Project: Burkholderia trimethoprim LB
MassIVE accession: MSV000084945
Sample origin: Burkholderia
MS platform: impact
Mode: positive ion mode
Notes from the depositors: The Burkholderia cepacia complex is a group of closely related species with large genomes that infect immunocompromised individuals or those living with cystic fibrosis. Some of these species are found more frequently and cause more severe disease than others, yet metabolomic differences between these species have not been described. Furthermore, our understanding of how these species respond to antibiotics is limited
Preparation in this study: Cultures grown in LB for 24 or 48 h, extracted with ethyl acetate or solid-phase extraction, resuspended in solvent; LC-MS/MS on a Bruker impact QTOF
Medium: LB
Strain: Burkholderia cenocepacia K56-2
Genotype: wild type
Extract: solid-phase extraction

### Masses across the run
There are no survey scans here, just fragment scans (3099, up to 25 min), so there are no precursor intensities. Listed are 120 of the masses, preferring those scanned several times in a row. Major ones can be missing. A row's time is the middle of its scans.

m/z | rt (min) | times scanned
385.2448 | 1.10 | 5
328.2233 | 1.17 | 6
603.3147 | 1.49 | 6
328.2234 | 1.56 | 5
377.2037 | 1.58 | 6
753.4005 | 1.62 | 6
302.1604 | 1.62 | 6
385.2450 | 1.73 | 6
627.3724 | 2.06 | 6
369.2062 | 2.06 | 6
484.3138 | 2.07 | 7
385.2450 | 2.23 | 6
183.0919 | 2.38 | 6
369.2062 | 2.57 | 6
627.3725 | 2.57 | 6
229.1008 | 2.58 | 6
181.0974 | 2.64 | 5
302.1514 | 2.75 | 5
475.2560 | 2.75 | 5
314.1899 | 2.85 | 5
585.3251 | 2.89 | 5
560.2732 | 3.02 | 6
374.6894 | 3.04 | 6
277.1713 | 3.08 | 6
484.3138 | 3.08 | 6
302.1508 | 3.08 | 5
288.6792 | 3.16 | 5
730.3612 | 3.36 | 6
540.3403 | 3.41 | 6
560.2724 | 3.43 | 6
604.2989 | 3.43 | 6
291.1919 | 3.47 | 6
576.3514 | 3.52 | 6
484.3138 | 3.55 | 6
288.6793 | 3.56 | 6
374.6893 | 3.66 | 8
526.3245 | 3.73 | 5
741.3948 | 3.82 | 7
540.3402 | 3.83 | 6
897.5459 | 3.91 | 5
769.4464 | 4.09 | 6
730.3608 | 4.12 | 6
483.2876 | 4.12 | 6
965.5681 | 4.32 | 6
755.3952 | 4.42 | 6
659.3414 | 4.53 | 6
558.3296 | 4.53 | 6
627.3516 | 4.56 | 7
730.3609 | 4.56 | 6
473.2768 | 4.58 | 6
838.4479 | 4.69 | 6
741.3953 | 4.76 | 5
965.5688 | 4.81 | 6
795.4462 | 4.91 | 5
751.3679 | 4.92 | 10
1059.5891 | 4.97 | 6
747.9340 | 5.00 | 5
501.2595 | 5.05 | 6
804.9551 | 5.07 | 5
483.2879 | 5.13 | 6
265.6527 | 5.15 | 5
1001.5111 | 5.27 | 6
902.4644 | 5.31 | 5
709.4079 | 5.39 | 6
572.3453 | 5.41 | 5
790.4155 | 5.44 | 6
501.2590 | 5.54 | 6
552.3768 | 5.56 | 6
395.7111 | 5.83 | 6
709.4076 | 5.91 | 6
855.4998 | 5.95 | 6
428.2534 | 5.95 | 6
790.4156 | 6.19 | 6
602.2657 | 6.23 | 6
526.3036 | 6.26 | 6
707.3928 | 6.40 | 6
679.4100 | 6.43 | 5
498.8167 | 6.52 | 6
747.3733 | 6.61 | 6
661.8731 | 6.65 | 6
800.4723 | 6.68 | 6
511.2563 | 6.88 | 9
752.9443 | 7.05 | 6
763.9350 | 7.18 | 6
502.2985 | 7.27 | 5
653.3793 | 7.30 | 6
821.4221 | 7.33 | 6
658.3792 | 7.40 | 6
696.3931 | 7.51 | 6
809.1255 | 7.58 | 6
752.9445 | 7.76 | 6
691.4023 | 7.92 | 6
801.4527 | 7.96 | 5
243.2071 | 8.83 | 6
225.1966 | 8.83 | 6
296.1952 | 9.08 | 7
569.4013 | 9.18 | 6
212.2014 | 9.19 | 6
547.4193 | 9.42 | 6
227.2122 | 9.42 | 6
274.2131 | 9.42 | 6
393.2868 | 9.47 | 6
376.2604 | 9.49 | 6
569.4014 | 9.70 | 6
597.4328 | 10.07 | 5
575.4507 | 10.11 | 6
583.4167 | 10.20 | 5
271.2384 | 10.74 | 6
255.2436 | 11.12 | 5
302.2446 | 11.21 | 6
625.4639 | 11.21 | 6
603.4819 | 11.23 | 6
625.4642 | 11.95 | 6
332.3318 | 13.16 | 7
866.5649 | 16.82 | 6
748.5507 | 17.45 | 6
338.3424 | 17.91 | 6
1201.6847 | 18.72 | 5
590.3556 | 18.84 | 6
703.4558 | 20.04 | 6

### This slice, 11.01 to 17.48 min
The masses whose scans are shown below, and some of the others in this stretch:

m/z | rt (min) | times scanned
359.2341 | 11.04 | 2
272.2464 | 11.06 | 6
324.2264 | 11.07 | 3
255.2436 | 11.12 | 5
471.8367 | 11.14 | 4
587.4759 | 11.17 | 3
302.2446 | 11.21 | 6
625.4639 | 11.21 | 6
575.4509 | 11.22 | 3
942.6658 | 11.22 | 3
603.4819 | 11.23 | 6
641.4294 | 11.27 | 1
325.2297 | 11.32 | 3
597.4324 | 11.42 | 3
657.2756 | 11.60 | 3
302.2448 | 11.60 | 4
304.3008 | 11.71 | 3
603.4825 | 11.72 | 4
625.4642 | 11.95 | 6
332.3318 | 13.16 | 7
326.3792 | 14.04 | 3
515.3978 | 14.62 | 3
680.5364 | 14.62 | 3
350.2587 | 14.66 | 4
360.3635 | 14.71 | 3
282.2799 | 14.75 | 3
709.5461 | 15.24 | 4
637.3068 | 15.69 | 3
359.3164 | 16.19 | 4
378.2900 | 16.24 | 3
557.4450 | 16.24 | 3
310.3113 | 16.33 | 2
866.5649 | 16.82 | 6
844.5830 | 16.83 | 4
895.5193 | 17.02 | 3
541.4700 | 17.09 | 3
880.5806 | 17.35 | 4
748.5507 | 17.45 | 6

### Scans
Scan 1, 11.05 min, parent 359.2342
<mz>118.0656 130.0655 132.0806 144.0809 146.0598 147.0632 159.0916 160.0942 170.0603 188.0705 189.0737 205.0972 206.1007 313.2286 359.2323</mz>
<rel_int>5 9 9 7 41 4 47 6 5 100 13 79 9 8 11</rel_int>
Level 2: C10:0 N-Acyl Tryptophan | C21H30N2O3 | [M+H]+ | CCCCCCCCCC(=O)NC(Cc1c[nH]c2ccccc12)C(=O)O Stereochemistry is not determined.
Peaks: 118.0656 C8H8N+ (*c1c[nH]c2ccccc12) | 130.0655 C9H8N+ indolylmethyl (quinolinium) | 132.0806 C9H10N+ (*Cc1c[nH]c2ccccc12) | 144.0809 C10H10N+ | 146.0598 C9H8NO+ | 159.0916 C10H11N2+ tryptophan immonium | 170.0603 C11H8NO+ | 188.0705 C11H10NO2+ (*C(Cc1c[nH]c2ccccc12)C(=O)O) | 205.0972 C11H13N2O2+ (*NC(Cc1c[nH]c2ccccc12)C(=O)O) | 359.2323 C21H31N2O3+ (precursor)

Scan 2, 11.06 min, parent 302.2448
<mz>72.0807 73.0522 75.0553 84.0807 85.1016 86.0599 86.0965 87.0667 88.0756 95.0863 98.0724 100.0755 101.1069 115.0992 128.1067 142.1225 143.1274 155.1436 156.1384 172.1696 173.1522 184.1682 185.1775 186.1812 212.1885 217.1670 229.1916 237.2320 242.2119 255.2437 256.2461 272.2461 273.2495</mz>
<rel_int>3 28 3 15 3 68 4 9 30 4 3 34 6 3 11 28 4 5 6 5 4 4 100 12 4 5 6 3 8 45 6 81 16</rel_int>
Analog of Fragin (CCCCCCCC(=O)NCC(C(C)C)[N+]([O-])=NO); mass difference +28.0313, +C2H4. So [M+H]+ of C15H31N3O3. Reads as C2H4 more (chain two carbons longer, or two methyls).
Peaks: 72.0807 C4H10N+ | 84.0807 C5H10N+ | 86.0599 C4H8NO+ | 86.0965 C5H12N+ | 88.0756 C4H10NO+ | 100.0755 C5H10NO+ | 101.1069 C5H13N2+ | 128.1067 C7H14NO+ | 142.1225 C8H16NO+ | 155.1436 C10H19O+ | 156.1384 C9H18NO+ | 172.1696 C10H22NO+ | 229.1916 C12H25N2O2+ loss of C3H7NO | 242.2119 C14H28NO2+ loss of CH4N2O

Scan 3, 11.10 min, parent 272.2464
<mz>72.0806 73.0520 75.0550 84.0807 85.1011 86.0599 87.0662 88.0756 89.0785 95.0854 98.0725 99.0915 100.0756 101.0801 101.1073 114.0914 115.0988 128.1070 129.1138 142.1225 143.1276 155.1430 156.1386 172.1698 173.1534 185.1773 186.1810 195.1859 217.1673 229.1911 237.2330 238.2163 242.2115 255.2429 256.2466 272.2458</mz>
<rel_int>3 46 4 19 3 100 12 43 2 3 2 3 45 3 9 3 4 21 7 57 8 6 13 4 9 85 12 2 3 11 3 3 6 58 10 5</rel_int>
Low-mass fragments fit 129.1138 C5H13N4+, 101.1073 C5H13N2+. Formula: undetermined. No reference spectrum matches.

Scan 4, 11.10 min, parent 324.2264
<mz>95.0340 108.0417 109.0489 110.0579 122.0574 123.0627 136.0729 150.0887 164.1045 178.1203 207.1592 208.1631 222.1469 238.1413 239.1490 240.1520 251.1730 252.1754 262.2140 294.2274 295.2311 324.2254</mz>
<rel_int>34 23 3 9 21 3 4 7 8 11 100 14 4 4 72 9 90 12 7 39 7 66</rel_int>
Ion C15H31N3NaO3+, likely [M+Na]+ of C15H31N3O3; structure open. This ion alone may not settle the call. (p = 0.82).
Peaks: 108.0417 C4H7NNaO+ | 110.0579 C4H9NNaO+ | 122.0574 C5H9NNaO+ | 136.0729 C6H11NNaO+ | 150.0887 C7H13NNaO+ | 164.1045 C8H15NNaO+ | 178.1203 C9H17NNaO+ | 251.1730 C12H24N2NaO2+ loss of C3H7NO | 324.2254 C15H31N3NaO3+ (precursor)

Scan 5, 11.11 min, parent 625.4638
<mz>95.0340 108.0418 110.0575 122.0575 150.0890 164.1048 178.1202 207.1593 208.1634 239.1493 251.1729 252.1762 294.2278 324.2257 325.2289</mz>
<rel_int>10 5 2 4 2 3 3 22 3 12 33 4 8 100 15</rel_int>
Comes out with scan 2, and the two masses fit one molecule, C15H31N3O3, as [M+H]+ there and [2M+Na]+ here. The ion is then C30H62N6NaO6+.
Peaks: 95.0340 C2H7O4+ | 108.0418 C4H7NNaO+ | 251.1729 C12H24N2NaO2+ | 324.2257 C15H31N3NaO3+

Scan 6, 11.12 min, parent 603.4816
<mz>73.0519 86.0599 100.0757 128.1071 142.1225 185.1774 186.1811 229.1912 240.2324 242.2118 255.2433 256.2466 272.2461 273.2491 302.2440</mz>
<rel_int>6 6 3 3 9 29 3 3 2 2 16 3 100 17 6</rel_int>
Comes out with scan 2, and together they fit one molecule, C15H31N3O3, as [M+H]+ there and [2M+H]+ here. The ion is then C30H63N6O6+.
Structure candidates for C15H31N3O3 [2M+H]+, most likely first: 21% CCCCCCCCCC(=O)NCC(C(C)C)[N+]([O-])=NO (in silico) | 79% something else
Peaks: 86.0599 C4H8NO+ | 142.1225 C8H16NO+ | 255.2433 C15H31N2O+ | 302.2440 C15H32N3O3+

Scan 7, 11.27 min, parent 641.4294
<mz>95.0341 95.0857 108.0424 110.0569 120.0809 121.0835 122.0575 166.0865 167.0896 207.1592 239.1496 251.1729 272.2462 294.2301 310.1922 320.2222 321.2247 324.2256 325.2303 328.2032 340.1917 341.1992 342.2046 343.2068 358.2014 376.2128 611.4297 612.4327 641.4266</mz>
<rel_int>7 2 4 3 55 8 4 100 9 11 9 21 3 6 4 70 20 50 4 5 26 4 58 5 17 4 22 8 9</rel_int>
Low-mass fragments fit 166.0865 C9H12NO2+, 120.0809 C8H10N+. Formula: undetermined. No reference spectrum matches.

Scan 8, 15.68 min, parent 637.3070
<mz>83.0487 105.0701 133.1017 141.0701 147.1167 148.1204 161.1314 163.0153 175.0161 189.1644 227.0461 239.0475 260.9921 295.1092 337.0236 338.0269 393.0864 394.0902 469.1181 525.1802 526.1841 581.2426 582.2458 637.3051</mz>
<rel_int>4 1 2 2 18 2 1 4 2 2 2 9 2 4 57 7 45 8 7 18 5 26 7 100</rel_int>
Ion formula probably C33H51O8P2+. (p = 0.58).
Structure candidates for C33H50O8P2 [M+H]+, most likely first: 47% CC(C)(C)c1ccc(OP2(=O)OCC3(CO2)COP(=O)(Oc2ccc(C(C)(C)C)cc2C(C)(C)C)OC3)c(C(C)(C)C)c1 | 53% something else
Peaks: 83.0487 C5H7O+ | 147.1167 C11H15+ | 163.0153 C5H8O4P+ | 227.0461 C10H12O4P+ | 239.0475 C11H12O4P+ | 295.1092 C15H20O4P+ | 337.0236 C11H15O8P2+ | 393.0864 C15H23O8P2+ | 469.1181 C21H27O8P2+ | 525.1802 C25H35O8P2+ | 581.2426 C29H43O8P2+ loss of C4H8 | 637.3051 C33H51O8P2+ (precursor)

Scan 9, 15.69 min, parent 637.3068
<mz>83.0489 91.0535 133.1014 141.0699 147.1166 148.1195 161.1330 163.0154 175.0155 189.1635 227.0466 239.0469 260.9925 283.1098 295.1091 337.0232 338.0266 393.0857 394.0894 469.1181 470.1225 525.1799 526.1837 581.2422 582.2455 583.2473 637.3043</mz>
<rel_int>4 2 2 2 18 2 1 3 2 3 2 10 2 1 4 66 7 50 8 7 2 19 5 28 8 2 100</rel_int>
Ion formula probably C33H51O8P2+. (p = 0.58).
Structure candidates for C33H50O8P2 [M+H]+, most likely first: 47% CC(C)(C)c1ccc(OP2(=O)OCC3(CO2)COP(=O)(Oc2ccc(C(C)(C)C)cc2C(C)(C)C)OC3)c(C(C)(C)C)c1 | 53% something else
Peaks: 83.0489 C5H7O+ | 147.1166 C11H15+ | 163.0154 C5H8O4P+ | 189.1635 C14H21+ | 239.0469 C11H12O4P+ | 295.1091 C15H20O4P+ | 337.0232 C11H15O8P2+ | 393.0857 C15H23O8P2+ | 469.1181 C21H27O8P2+ | 525.1799 C25H35O8P2+ | 581.2422 C29H43O8P2+ loss of C4H8 | 637.3043 C33H51O8P2+ (precursor)

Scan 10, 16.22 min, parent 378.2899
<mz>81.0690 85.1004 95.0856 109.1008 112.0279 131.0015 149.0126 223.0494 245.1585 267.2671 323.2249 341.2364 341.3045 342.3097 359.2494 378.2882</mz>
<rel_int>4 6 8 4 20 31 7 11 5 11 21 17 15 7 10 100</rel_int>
Low-mass fragments fit 109.1008 C8H13+, 95.0856 C7H11+. Formula: undetermined. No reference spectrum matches.

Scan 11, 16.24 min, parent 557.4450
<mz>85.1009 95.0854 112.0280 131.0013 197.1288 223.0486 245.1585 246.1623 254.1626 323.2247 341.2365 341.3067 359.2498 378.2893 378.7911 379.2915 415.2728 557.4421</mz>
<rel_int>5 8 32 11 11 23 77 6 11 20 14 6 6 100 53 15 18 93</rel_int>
Low-mass fragments fit 95.0854 C7H11+, 85.1009 C6H13+. Formula: undetermined. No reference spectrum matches.

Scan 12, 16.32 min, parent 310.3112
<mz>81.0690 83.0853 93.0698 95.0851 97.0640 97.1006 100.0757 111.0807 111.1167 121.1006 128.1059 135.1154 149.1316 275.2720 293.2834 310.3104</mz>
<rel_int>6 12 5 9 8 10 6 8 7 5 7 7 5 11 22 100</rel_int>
Likely the lipid FA 20:1 amide (C20H39NO, [M+H]+). (p = 0.88).
Peaks: 81.0690 C6H9+ | 83.0853 C6H11+ | 93.0698 C7H9+ | 95.0851 C7H11+ | 97.0640 C6H9O+ | 97.1006 C7H13+ | 100.0757 C5H10NO+ | 111.0807 C7H11O+ | 111.1167 C8H15+ | 121.1006 C9H13+ | 149.1316 C11H17+ | 293.2834 C20H37O+ loss of NH3 | 310.3104 C20H40NO+ (precursor)

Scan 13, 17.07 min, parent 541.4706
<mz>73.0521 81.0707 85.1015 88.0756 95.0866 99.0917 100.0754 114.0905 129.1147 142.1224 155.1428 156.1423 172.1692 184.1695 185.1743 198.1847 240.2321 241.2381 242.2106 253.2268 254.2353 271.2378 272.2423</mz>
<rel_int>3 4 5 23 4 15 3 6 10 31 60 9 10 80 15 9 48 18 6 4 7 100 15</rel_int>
The ion at 271.2378 would be the monomer if this is a proton-bound dimer. Low-mass fragments fit 172.1692 C10H22NO+, 155.1428 C10H19O+, 142.1224 C8H16NO+, 99.0917 C5H11N2+, 88.0756 C4H10NO+, 85.1015 C6H13+. Formula: undetermined. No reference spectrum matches.

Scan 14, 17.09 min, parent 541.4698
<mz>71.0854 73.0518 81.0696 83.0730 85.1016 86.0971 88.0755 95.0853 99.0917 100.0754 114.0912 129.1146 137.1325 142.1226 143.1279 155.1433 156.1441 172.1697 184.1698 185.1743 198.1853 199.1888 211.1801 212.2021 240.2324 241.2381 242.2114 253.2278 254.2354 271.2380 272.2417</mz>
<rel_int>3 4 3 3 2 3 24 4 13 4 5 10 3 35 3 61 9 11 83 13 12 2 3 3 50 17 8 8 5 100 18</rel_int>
The ion at 271.2380 would be the monomer if this is a proton-bound dimer. Low-mass fragments fit 172.1697 C10H22NO+, 155.1433 C10H19O+, 142.1226 C8H16NO+, 114.0912 C6H12NO+, 99.0917 C5H11N2+, 88.0755 C4H10NO+. Tentative formulas, best first: C30H61N4O4+, score 0.27. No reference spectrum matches.

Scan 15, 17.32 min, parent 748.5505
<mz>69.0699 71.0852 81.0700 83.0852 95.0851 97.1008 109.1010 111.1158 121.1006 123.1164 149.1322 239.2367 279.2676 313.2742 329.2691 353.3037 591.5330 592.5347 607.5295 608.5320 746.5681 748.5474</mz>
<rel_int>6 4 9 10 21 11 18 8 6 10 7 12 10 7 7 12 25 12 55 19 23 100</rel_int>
Ion formula probably C40H79NO9P+. (p = 0.53).
Peaks: 69.0699 C5H9+ | 71.0852 C5H11+ | 81.0700 C6H9+ | 83.0852 C6H11+ | 95.0851 C7H11+ | 97.1008 C7H13+ | 109.1010 C8H13+ | 111.1158 C8H15+ | 121.1006 C9H13+ | 123.1164 C9H15+ | 149.1322 C11H17+ | 239.2367 C16H31O+ | 279.2676 C19H35O+ | 313.2742 C19H37O3+ | 329.2691 C19H37O4+ | 353.3037 C22H41O3+ | 591.5330 C38H71O4+ | 607.5295 C38H71O5+ | 748.5474 C40H79NO9P+ (precursor)

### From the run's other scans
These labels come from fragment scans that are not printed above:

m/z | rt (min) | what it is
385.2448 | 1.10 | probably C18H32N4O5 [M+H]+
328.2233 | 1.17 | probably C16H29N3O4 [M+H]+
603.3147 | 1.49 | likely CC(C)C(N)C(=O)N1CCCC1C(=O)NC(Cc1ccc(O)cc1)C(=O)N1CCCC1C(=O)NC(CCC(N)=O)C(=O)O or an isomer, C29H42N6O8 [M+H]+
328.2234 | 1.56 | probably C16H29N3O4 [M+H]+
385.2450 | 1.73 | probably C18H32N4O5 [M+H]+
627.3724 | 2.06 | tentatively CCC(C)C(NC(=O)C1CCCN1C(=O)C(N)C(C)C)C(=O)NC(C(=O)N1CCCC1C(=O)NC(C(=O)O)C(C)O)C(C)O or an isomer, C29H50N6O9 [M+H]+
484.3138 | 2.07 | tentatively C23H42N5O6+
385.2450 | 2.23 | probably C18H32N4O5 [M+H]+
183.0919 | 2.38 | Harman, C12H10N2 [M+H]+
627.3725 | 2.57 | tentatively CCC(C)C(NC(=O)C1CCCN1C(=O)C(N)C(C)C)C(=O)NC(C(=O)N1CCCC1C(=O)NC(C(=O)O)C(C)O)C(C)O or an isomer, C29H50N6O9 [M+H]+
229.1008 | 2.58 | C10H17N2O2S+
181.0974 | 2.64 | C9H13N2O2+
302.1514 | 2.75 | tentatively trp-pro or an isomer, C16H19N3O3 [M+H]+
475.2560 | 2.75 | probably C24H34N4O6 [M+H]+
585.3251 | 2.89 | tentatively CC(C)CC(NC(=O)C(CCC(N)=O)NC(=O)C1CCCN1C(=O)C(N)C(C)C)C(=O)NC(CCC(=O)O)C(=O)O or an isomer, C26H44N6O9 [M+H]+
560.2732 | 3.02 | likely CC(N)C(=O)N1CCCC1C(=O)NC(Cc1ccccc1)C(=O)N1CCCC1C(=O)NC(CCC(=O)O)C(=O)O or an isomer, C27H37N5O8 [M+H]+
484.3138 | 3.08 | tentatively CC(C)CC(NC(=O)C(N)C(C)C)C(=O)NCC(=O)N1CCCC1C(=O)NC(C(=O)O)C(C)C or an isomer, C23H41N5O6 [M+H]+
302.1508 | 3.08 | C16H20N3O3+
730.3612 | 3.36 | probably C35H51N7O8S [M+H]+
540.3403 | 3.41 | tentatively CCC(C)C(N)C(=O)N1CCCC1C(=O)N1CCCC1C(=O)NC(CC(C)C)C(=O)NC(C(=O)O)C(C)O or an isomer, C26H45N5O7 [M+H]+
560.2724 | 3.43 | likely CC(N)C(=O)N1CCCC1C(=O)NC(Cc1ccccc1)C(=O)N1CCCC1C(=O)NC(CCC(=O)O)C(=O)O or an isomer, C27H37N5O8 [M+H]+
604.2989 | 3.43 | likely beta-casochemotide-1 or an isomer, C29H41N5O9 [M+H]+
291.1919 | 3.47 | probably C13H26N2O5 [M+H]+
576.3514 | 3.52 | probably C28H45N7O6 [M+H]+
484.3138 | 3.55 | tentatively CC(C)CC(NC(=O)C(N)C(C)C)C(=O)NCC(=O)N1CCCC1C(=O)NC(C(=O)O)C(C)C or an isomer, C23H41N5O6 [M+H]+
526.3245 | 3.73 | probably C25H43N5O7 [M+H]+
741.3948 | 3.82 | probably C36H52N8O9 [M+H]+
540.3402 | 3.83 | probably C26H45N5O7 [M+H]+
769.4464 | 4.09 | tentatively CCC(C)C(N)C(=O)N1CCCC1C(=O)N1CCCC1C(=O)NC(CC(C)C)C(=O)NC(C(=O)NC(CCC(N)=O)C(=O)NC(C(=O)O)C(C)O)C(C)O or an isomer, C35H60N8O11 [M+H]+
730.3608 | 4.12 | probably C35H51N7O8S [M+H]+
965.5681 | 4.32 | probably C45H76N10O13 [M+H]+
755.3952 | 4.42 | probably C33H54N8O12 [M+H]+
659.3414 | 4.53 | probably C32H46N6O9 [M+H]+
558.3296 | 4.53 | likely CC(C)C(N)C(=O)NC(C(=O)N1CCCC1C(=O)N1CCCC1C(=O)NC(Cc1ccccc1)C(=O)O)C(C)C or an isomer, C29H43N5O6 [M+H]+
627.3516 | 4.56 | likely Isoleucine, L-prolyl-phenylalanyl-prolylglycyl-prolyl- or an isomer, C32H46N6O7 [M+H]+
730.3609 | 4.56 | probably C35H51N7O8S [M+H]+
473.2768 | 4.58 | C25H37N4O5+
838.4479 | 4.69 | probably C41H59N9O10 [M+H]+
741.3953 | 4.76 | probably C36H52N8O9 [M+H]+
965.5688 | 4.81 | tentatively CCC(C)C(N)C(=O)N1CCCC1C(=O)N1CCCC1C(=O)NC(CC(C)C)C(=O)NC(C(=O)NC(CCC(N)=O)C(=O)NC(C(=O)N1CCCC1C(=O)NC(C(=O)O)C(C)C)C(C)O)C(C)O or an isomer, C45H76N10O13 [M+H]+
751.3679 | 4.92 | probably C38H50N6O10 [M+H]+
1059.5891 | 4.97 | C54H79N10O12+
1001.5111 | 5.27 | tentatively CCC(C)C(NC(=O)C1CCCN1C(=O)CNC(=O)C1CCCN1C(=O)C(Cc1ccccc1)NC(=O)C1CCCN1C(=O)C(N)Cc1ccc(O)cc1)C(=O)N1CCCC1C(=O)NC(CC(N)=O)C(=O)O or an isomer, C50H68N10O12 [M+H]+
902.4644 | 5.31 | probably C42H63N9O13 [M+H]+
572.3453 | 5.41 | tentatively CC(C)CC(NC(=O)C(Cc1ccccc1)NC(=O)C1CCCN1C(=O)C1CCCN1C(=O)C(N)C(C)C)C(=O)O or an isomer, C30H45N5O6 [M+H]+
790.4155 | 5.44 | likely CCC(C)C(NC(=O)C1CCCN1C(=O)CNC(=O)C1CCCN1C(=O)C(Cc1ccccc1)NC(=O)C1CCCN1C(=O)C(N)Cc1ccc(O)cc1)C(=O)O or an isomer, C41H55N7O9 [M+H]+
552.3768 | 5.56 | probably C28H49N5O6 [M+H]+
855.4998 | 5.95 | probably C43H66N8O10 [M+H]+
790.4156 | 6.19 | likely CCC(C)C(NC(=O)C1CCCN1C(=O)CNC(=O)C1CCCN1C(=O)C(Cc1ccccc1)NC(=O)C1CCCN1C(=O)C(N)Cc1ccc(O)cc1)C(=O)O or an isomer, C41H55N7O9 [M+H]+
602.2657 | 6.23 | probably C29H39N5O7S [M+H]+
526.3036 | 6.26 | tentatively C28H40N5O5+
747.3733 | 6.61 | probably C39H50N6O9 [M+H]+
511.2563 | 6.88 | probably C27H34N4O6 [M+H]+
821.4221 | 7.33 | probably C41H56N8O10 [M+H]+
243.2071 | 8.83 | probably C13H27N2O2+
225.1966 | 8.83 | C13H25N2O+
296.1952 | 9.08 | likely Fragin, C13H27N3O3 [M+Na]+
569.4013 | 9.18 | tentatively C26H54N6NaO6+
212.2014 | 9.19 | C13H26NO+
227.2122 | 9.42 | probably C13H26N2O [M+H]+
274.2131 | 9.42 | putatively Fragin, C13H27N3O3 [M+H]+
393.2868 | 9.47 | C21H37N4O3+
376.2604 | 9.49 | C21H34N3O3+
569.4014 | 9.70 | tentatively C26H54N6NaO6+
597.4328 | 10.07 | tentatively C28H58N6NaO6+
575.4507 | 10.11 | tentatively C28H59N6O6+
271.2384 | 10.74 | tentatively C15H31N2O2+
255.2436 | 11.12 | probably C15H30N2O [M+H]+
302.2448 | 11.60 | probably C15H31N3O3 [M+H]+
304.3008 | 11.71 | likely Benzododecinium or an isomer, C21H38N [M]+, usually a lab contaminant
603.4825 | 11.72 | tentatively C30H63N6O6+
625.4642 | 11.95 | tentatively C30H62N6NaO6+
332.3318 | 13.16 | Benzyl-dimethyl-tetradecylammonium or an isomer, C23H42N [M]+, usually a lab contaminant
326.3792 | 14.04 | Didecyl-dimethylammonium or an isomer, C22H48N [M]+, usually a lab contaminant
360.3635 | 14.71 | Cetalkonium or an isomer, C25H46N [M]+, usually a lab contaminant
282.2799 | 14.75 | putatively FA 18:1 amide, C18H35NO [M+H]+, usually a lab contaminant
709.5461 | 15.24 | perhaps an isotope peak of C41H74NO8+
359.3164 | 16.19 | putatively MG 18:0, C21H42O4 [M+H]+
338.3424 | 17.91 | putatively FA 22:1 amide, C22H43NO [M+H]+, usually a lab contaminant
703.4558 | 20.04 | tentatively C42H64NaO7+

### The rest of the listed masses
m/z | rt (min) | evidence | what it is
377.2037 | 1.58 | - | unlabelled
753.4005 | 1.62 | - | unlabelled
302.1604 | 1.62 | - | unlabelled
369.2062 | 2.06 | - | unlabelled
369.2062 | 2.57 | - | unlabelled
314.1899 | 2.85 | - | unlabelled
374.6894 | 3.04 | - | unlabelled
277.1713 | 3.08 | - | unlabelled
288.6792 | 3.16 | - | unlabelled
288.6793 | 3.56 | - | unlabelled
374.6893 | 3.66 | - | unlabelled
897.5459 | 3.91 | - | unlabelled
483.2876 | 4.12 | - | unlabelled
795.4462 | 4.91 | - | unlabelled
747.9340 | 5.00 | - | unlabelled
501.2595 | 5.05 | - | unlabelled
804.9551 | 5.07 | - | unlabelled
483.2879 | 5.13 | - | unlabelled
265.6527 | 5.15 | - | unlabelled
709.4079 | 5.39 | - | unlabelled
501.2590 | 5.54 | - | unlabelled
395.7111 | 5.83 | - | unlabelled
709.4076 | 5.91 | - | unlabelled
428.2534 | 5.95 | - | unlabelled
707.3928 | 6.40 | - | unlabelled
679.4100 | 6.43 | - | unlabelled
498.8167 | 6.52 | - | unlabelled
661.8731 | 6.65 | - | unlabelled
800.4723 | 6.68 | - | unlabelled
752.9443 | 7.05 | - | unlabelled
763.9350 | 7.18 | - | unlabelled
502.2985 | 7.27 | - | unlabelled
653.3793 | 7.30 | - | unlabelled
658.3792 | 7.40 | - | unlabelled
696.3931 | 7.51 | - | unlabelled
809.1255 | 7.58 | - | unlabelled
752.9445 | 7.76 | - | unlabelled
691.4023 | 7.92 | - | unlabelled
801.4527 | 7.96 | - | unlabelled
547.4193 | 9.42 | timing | probably [2M+H]+ of the molecule that gives 274.2131 (putatively Fragin)
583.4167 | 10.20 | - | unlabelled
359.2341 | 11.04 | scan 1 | putatively C10:0 N-Acyl Tryptophan, C21H30N2O3 [M+H]+
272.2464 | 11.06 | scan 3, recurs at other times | unlabelled (perhaps background, or a peak's tail)
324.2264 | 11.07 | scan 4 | probably C15H31N3O3 [M+Na]+
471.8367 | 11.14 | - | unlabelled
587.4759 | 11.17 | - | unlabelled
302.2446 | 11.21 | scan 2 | probably C15H31N3O3 [M+H]+
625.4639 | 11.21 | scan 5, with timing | probably [2M+Na]+ of the molecule that gives 302.2446 (C15H31N3O3)
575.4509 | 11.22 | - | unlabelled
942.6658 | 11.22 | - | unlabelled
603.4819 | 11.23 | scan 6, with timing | probably [2M+H]+ of the molecule that gives 302.2446 (C15H31N3O3)
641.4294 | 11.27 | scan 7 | unlabelled
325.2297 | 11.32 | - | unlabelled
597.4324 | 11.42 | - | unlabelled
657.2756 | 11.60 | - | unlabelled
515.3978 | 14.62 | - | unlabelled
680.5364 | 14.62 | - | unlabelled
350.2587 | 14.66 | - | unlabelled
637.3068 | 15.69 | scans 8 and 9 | tentatively C33H51O8P2+
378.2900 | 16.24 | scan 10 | unlabelled
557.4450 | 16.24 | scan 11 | unlabelled
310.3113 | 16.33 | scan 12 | likely FA 20:1 amide, C20H39NO [M+H]+, usually a lab contaminant
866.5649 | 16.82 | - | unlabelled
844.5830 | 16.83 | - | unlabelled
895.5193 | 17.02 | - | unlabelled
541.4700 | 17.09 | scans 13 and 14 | unlabelled
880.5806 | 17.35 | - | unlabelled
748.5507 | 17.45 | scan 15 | tentatively C40H79NO9P+
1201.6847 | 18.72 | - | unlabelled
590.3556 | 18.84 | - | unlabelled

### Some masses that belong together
- At 9.42 min, 2 masses probably come from one molecule, putatively Fragin (C13H27N3O3): 274.2131 [M+H]+ and 547.4193 [2M+H]+.
- At 11.21 min, 3 masses probably come from one molecule, C15H31N3O3: 302.2446 [M+H]+, 603.4819 [2M+H]+ and 625.4639 [2M+Na]+.